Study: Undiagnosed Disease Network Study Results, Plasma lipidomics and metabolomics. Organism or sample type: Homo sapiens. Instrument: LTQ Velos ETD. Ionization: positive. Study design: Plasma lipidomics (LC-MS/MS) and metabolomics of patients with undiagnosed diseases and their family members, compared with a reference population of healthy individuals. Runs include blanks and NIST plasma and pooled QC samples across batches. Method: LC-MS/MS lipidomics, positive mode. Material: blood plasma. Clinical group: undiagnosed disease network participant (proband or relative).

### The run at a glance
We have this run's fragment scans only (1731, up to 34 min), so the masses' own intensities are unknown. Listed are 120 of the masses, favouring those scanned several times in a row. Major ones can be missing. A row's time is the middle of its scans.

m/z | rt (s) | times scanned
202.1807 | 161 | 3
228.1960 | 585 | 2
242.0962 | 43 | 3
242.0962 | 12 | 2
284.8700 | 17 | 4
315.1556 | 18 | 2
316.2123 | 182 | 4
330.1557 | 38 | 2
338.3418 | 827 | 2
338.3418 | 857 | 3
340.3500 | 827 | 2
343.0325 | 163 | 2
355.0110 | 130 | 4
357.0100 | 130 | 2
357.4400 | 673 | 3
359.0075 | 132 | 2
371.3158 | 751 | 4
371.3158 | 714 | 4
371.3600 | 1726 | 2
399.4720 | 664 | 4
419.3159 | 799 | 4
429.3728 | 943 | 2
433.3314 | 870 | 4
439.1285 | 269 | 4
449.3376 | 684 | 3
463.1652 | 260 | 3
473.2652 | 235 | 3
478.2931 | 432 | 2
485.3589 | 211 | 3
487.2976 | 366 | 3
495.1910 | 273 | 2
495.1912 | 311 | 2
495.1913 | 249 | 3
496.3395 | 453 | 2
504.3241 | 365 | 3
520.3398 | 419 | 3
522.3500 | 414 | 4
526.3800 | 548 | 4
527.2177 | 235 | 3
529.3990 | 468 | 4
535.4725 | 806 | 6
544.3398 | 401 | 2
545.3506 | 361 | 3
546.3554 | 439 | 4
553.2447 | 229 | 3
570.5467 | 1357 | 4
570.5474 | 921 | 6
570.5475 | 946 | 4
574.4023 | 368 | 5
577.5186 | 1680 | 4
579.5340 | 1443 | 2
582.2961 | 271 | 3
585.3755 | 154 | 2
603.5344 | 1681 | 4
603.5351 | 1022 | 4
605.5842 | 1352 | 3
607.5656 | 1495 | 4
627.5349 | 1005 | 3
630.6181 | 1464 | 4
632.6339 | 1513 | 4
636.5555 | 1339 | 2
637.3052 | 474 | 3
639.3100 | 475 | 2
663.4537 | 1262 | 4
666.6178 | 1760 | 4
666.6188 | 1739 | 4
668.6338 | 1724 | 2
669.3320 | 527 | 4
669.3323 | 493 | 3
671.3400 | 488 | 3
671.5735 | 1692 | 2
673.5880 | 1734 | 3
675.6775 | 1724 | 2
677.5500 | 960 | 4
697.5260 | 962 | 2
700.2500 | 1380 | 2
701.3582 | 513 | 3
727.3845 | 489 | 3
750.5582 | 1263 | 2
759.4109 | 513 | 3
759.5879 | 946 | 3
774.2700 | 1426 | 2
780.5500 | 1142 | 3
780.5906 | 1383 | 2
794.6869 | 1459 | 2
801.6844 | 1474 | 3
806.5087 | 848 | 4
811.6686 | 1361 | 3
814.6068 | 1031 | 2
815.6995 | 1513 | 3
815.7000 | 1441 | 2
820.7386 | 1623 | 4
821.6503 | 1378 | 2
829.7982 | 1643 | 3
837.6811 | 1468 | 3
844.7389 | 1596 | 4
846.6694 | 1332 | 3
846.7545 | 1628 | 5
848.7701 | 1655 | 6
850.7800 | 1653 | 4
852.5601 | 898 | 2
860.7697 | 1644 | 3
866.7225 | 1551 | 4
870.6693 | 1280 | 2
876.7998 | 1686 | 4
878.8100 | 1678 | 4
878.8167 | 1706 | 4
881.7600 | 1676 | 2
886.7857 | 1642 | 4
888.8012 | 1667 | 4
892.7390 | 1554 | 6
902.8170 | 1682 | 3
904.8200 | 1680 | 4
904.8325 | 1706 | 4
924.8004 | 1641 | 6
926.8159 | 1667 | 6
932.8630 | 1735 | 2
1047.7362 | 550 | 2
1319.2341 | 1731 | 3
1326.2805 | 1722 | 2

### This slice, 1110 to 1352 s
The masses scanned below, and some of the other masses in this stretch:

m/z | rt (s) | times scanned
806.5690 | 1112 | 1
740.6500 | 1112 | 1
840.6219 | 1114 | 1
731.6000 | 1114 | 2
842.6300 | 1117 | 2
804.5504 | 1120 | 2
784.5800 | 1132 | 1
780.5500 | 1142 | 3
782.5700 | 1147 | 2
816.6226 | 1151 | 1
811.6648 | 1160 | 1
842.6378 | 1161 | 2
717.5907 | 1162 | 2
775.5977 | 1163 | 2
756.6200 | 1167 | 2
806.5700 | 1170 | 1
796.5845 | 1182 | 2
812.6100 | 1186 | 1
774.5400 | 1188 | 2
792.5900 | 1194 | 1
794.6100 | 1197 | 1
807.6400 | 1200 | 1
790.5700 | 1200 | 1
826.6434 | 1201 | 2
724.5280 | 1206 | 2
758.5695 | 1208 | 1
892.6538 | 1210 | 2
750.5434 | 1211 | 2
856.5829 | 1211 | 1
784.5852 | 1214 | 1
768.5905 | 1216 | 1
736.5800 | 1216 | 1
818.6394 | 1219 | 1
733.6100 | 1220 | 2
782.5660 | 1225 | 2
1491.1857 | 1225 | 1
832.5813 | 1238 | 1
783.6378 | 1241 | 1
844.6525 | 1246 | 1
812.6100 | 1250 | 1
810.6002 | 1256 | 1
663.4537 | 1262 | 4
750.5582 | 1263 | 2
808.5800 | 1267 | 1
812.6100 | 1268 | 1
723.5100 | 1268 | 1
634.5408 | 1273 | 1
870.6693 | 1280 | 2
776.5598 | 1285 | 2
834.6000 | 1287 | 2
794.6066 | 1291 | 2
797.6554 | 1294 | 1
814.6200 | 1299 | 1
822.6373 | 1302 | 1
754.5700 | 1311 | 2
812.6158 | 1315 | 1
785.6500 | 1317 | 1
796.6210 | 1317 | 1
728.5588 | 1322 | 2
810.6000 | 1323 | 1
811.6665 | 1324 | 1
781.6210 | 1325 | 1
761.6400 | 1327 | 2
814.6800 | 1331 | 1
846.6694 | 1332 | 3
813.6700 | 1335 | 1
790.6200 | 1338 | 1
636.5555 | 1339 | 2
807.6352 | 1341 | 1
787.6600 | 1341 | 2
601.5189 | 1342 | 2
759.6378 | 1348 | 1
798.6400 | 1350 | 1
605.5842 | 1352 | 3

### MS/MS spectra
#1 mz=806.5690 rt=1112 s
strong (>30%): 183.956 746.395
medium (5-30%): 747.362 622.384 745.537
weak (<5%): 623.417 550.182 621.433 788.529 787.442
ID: Best ion formula, uncertain: C46H81NO8P+. A better scan would help confirm this. Much of the strong signal is not assigned to this ion.

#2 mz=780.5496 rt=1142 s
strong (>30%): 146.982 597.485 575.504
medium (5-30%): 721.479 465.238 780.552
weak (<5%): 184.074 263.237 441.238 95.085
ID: Ion C42H80NNaO8P+, likely [M+Na]+ of C42H80NO8P; structure open. (p = 0.83).
Peak assignments:
- 780.552 = C42H80NNaO8P+ precursor
- 721.479 = C39H71NaO8P+ (C3H9N lost)
- 575.504 = C37H67O4+
- 465.238 = C23H39NaO6P+
- 146.982 = C2H5NaO4P+

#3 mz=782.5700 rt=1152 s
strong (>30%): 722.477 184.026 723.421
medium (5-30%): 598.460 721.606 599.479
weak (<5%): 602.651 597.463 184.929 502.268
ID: Composition C44H81NO8P+; not identified further. A better scan would help confirm this. Much of the strong signal is not assigned to this ion.

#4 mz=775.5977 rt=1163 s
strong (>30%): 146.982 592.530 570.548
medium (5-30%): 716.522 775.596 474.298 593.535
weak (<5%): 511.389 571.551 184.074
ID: Best ion formula, uncertain: C42H84N2O8P+. A better scan would help confirm this. (p = 0.75).
Peak assignments:
- 775.596 = C42H84N2O8P+ precursor
- 716.522 = C39H75NO8P+ (C3H9N lost)
- 592.530 = C37H70NO4+
- 570.548 = C35H72NO4+
- 511.389 = C25H56N2O6P+
- 474.298 = C24H45NO6P+

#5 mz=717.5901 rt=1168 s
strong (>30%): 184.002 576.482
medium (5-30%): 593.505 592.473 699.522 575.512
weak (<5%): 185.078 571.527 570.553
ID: Probably SM 35:1;O2, C40H81N2O6P, as [M+H]+. A better scan would help confirm this. (p = 0.79).
Peak assignments:
- 593.505 = C37H70O3P+
- 184.002 = C3H7NO6P+

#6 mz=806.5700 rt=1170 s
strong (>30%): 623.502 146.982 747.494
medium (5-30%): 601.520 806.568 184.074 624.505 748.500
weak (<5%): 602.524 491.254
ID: Best ion formula, uncertain: C44H82NNaO8P+. (p = 0.74).
Peak assignments:
- 806.568 = C44H82NNaO8P+ precursor
- 747.494 = C41H73NaO8P+ (C3H9N lost)
- 601.520 = C39H69O4+
- 146.982 = C2H5NaO4P+

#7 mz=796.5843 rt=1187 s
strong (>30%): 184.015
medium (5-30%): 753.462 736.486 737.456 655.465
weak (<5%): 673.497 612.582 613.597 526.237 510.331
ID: Best ion formula, uncertain: C45H83NO8P+. (p = 0.76).
Peak assignments:
- 184.015 = C7H7NO3P+

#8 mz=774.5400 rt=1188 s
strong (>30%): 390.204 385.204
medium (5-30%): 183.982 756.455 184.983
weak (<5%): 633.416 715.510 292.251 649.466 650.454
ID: Composition C45H77NO7P+; not identified further. (p = 0.97). Likely class: Glycerophospholipids. A better scan would help confirm this.
Peak assignments:
- 390.204 = C18H33NO6P+
- 385.204 = C26H27NO2+•

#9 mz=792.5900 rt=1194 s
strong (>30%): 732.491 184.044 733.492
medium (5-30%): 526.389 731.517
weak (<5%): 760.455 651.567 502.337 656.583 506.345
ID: Best ion formula, uncertain: C46H83NO7P+. Much of the strong signal is not assigned to this ion.

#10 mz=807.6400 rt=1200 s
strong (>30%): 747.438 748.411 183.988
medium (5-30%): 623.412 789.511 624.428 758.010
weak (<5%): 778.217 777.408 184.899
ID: Best ion formula, uncertain: C47H88N2O6P+. A better scan would help confirm this. Much of the strong signal is not assigned to this ion.

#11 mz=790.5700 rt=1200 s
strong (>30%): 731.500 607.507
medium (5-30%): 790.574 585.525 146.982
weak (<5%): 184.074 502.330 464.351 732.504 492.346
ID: Ion C44H82NNaO7P+, likely [M+Na]+ of C44H82NO7P; structure open. (p = 0.75).
Peak assignments:
- 790.574 = C44H82NNaO7P+ precursor
- 731.500 = C41H73NaO7P+ (C3H9N lost)
- 585.525 = C39H69O3+
- 146.982 = C2H5NaO4P+

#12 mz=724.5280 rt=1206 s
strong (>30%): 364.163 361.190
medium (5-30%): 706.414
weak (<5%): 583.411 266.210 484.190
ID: Best ion formula, uncertain: C41H75NO7P+. A better scan would help confirm this.

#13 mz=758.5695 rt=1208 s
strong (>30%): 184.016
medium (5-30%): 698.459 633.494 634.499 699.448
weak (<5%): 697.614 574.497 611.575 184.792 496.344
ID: Best ion formula, uncertain: C42H81NO8P+. A better scan would help confirm this. (p = 0.70).
Peak assignments:
- 184.016 = C7H7NO3P+

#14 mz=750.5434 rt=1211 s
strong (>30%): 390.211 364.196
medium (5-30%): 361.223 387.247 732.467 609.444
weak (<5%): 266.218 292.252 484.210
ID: Composition C43H77NO7P+; not identified further. (p = 0.95) Likely class: Glycerophospholipids. A better scan would help confirm this.

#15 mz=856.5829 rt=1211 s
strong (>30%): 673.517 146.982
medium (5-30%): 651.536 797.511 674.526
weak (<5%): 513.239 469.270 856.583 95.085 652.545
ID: A weak lead: PC 40:6, C48H84NO8P, [M+Na]+. (p = 0.61).
Peak assignments:
- 856.583 = C48H84NNaO8P+ precursor
- 797.511 = C45H75NaO8P+ (C3H9N lost)
- 651.536 = C43H71O4+
- 513.239 = C27H39NaO6P+
- 146.982 = C2H5NaO4P+

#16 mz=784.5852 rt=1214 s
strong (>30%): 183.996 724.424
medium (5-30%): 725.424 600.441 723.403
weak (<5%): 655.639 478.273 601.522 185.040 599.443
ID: Best ion formula, uncertain: C44H83NO8P+. A better scan would help confirm this.

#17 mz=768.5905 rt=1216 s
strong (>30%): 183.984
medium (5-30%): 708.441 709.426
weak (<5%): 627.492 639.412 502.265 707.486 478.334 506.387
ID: Best ion formula, uncertain: C44H83NO7P+. Much of the strong signal is not assigned to this ion.

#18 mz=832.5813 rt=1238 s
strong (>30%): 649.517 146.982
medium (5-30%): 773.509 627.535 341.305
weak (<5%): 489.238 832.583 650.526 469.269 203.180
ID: A weak lead: PC 38:4, C46H84NO8P, [M+Na]+. (p = 0.50).
Peak assignments:
- 832.583 = C46H84NNaO8P+ precursor
- 773.509 = C43H75NaO8P+ (C3H9N lost)
- 489.238 = C25H39NaO6P+
- 341.305 = C21H41O3+
- 146.982 = C2H5NaO4P+

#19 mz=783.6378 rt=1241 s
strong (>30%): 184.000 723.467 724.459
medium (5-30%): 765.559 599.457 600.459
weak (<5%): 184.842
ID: Best ion formula, uncertain: C45H88N2O6P+. A better scan would help confirm this. Much of the strong signal is not assigned to this ion.

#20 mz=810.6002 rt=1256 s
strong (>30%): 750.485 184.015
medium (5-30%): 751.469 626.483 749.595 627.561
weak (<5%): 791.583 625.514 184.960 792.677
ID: Best ion formula, uncertain: C46H85NO8P+. Much of the strong signal is not assigned to this ion.

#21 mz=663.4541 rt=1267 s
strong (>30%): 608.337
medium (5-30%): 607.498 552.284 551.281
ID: Composition C42H64O4P+; not identified further. A better scan would help confirm this. Much of the strong signal is not assigned to this ion.

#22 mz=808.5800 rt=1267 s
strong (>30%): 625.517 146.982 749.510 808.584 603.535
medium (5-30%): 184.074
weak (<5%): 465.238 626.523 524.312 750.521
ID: Composition C44H84NNaO8P+; not identified further. (p = 0.95).
Peak assignments:
- 808.584 = C44H84NNaO8P+ precursor
- 749.510 = C41H75NaO8P+ (C3H9N lost)
- 603.535 = C39H71O4+
- 146.982 = C2H5NaO4P+

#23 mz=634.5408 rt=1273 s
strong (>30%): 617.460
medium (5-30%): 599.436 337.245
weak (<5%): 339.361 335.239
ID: Composition C39H72NO5+; not identified further. A better scan would help confirm this. Much of the strong signal is not assigned to this ion.

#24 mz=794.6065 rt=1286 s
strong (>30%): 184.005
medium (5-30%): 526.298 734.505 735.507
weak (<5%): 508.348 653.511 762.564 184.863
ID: Best ion formula, uncertain: C46H85NO7P+. A better scan would help confirm this. Much of the strong signal is not assigned to this ion.

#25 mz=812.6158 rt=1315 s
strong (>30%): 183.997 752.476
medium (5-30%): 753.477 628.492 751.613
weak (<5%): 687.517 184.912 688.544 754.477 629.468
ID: Best ion formula, uncertain: C46H87NO8P+. Much of the strong signal is not assigned to this ion.

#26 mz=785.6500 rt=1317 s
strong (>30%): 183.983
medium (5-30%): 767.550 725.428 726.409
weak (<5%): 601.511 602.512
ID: Best ion formula, uncertain: C45H90N2O6P+. A better scan would help confirm this. Much of the strong signal is not assigned to this ion.

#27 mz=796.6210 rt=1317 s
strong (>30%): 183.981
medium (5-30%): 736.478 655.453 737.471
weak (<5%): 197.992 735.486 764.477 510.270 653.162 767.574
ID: Best ion formula, uncertain: C46H87NO7P+. A better scan would help confirm this.

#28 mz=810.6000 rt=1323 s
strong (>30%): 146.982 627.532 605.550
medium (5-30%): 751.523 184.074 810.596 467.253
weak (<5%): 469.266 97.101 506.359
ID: Composition C44H86NNaO8P+; not identified further. A better scan would help confirm this. (p = 0.90).
Peak assignments:
- 810.596 = C44H86NNaO8P+ precursor
- 751.523 = C41H77NaO8P+ (C3H9N lost)
- 627.532 = C39H72NaO4+
- 467.253 = C23H41NaO6P+
- 146.982 = C2H5NaO4P+

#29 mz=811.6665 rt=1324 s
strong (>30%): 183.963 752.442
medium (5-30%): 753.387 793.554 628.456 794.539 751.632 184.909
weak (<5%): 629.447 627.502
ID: Best ion formula, uncertain: C47H92N2O6P+. A better scan would help confirm this. Much of the strong signal is not assigned to this ion.

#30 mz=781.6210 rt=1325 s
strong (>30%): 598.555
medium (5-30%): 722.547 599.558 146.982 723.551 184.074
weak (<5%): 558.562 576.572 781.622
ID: Ion C43H87N2NaO6P+, likely [M+Na]+ of C43H87N2O6P; structure open. (p = 0.90).
Peak assignments:
- 781.622 = C43H87N2NaO6P+ precursor
- 722.547 = C40H78NNaO6P+ (C3H9N lost)
- 146.982 = C2H5NaO4P+

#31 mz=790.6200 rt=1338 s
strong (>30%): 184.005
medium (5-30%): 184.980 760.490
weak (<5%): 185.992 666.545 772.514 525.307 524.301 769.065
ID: Best ion formula, uncertain: C47H84NO8+. A better scan would help confirm this. Much of the strong signal is not assigned to this ion.

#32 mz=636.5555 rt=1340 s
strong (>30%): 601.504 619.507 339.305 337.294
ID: Likely inorganic or metal-containing ion. (p = 0.80)

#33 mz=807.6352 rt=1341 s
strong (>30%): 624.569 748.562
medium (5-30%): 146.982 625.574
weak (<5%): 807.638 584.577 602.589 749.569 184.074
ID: A weak lead: SM 40:2;O2, C45H89N2O6P, [M+Na]+. (p = 0.51).
Peak assignments:
- 807.638 = C45H89N2NaO6P+ precursor
- 748.562 = C42H80NNaO6P+ (C3H9N lost)
- 624.569 = C40H75NNaO2+
- 146.982 = C2H5NaO4P+

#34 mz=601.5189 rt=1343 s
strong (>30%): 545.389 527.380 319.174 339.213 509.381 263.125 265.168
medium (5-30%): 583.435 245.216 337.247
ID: Best ion formula, uncertain: C39H69O4+. A better scan would help confirm this. Much of the strong signal is not assigned to this ion.

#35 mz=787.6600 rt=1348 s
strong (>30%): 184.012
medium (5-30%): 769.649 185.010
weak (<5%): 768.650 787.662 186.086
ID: Best ion formula, uncertain: C45H90N2O6P+. The selected precursor is its M+2 isotope peak.

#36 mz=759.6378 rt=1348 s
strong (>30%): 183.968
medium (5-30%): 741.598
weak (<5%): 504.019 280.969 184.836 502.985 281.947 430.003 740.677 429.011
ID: Composition C43H88N2O6P+; not identified further. A better scan would help confirm this.

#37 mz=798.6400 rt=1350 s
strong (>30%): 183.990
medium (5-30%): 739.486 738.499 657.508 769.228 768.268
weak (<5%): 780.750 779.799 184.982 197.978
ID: Best ion formula, uncertain: C46H89NO7P+. A better scan would help confirm this.

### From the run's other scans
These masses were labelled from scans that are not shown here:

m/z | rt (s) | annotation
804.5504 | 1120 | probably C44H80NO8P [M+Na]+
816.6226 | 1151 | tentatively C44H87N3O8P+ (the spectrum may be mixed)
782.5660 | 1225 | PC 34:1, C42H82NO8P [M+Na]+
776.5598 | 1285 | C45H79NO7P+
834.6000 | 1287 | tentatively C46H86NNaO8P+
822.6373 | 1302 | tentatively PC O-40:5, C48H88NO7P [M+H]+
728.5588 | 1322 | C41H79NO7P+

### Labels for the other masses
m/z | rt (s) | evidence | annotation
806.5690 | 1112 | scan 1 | tentatively C46H81NO8P+ (the spectrum may be mixed)
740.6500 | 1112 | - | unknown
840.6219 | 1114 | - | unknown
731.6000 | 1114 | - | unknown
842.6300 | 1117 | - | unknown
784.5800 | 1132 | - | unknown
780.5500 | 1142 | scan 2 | probably C42H80NO8P [M+Na]+
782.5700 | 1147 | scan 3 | probably C44H81NO8P+ (the spectrum may be mixed)
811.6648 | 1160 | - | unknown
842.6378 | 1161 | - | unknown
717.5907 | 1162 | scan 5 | likely SM 35:1;O2, C40H81N2O6P [M+H]+
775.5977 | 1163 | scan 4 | tentatively C42H84N2O8P+
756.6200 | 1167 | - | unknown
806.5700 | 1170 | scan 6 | tentatively C44H82NNaO8P+
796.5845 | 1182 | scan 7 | tentatively C45H83NO8P+
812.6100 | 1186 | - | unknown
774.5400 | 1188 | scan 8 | probably C45H77NO7P+
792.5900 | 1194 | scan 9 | tentatively C46H83NO7P+ (the spectrum may be mixed)
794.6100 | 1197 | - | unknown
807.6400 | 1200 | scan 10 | tentatively C47H88N2O6P+ (the spectrum may be mixed)
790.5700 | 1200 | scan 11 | probably C44H82NO7P [M+Na]+
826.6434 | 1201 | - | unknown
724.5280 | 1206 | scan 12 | tentatively C41H75NO7P+
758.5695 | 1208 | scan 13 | tentatively C42H81NO8P+
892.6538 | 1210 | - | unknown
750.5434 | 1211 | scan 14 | probably C43H77NO7P+
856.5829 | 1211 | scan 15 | tentatively PC 40:6, C48H84NO8P [M+Na]+
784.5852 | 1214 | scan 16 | tentatively C44H83NO8P+
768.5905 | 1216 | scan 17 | tentatively C44H83NO7P+ (the spectrum may be mixed)
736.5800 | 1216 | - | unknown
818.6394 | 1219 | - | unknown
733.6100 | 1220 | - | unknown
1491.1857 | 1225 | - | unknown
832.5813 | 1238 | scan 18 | tentatively PC 38:4, C46H84NO8P [M+Na]+
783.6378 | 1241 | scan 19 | tentatively C45H88N2O6P+ (the spectrum may be mixed)
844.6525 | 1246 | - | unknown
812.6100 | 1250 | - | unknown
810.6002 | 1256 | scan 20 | tentatively C46H85NO8P+ (the spectrum may be mixed)
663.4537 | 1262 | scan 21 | probably C42H64O4P+ (the spectrum may be mixed)
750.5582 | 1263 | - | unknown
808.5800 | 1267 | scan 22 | C44H84NNaO8P+
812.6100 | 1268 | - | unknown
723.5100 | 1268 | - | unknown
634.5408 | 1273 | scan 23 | probably C39H72NO5+ (the spectrum may be mixed)
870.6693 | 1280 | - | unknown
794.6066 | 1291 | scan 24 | tentatively C46H85NO7P+ (the spectrum may be mixed)
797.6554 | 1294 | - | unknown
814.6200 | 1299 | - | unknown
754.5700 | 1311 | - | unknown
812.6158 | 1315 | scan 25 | tentatively C46H87NO8P+ (the spectrum may be mixed)
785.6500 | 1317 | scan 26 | tentatively C45H90N2O6P+ (the spectrum may be mixed)
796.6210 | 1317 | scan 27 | tentatively C46H87NO7P+
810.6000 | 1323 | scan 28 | probably C44H86NNaO8P+
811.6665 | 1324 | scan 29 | tentatively C47H92N2O6P+ (the spectrum may be mixed)
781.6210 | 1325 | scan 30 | probably C43H87N2O6P [M+Na]+
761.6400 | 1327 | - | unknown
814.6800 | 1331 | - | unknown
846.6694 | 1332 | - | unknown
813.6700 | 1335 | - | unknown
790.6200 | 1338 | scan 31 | tentatively C47H84NO8+ (the spectrum may be mixed)
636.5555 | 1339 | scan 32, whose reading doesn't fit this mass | unknown
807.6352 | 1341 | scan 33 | tentatively SM 40:2;O2, C45H89N2O6P [M+Na]+
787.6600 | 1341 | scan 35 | perhaps an isotope peak of C45H90N2O6P+
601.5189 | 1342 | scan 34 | tentatively C39H69O4+ (the spectrum may be mixed)
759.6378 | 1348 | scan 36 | probably C43H88N2O6P+
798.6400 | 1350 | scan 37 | tentatively C46H89NO7P+
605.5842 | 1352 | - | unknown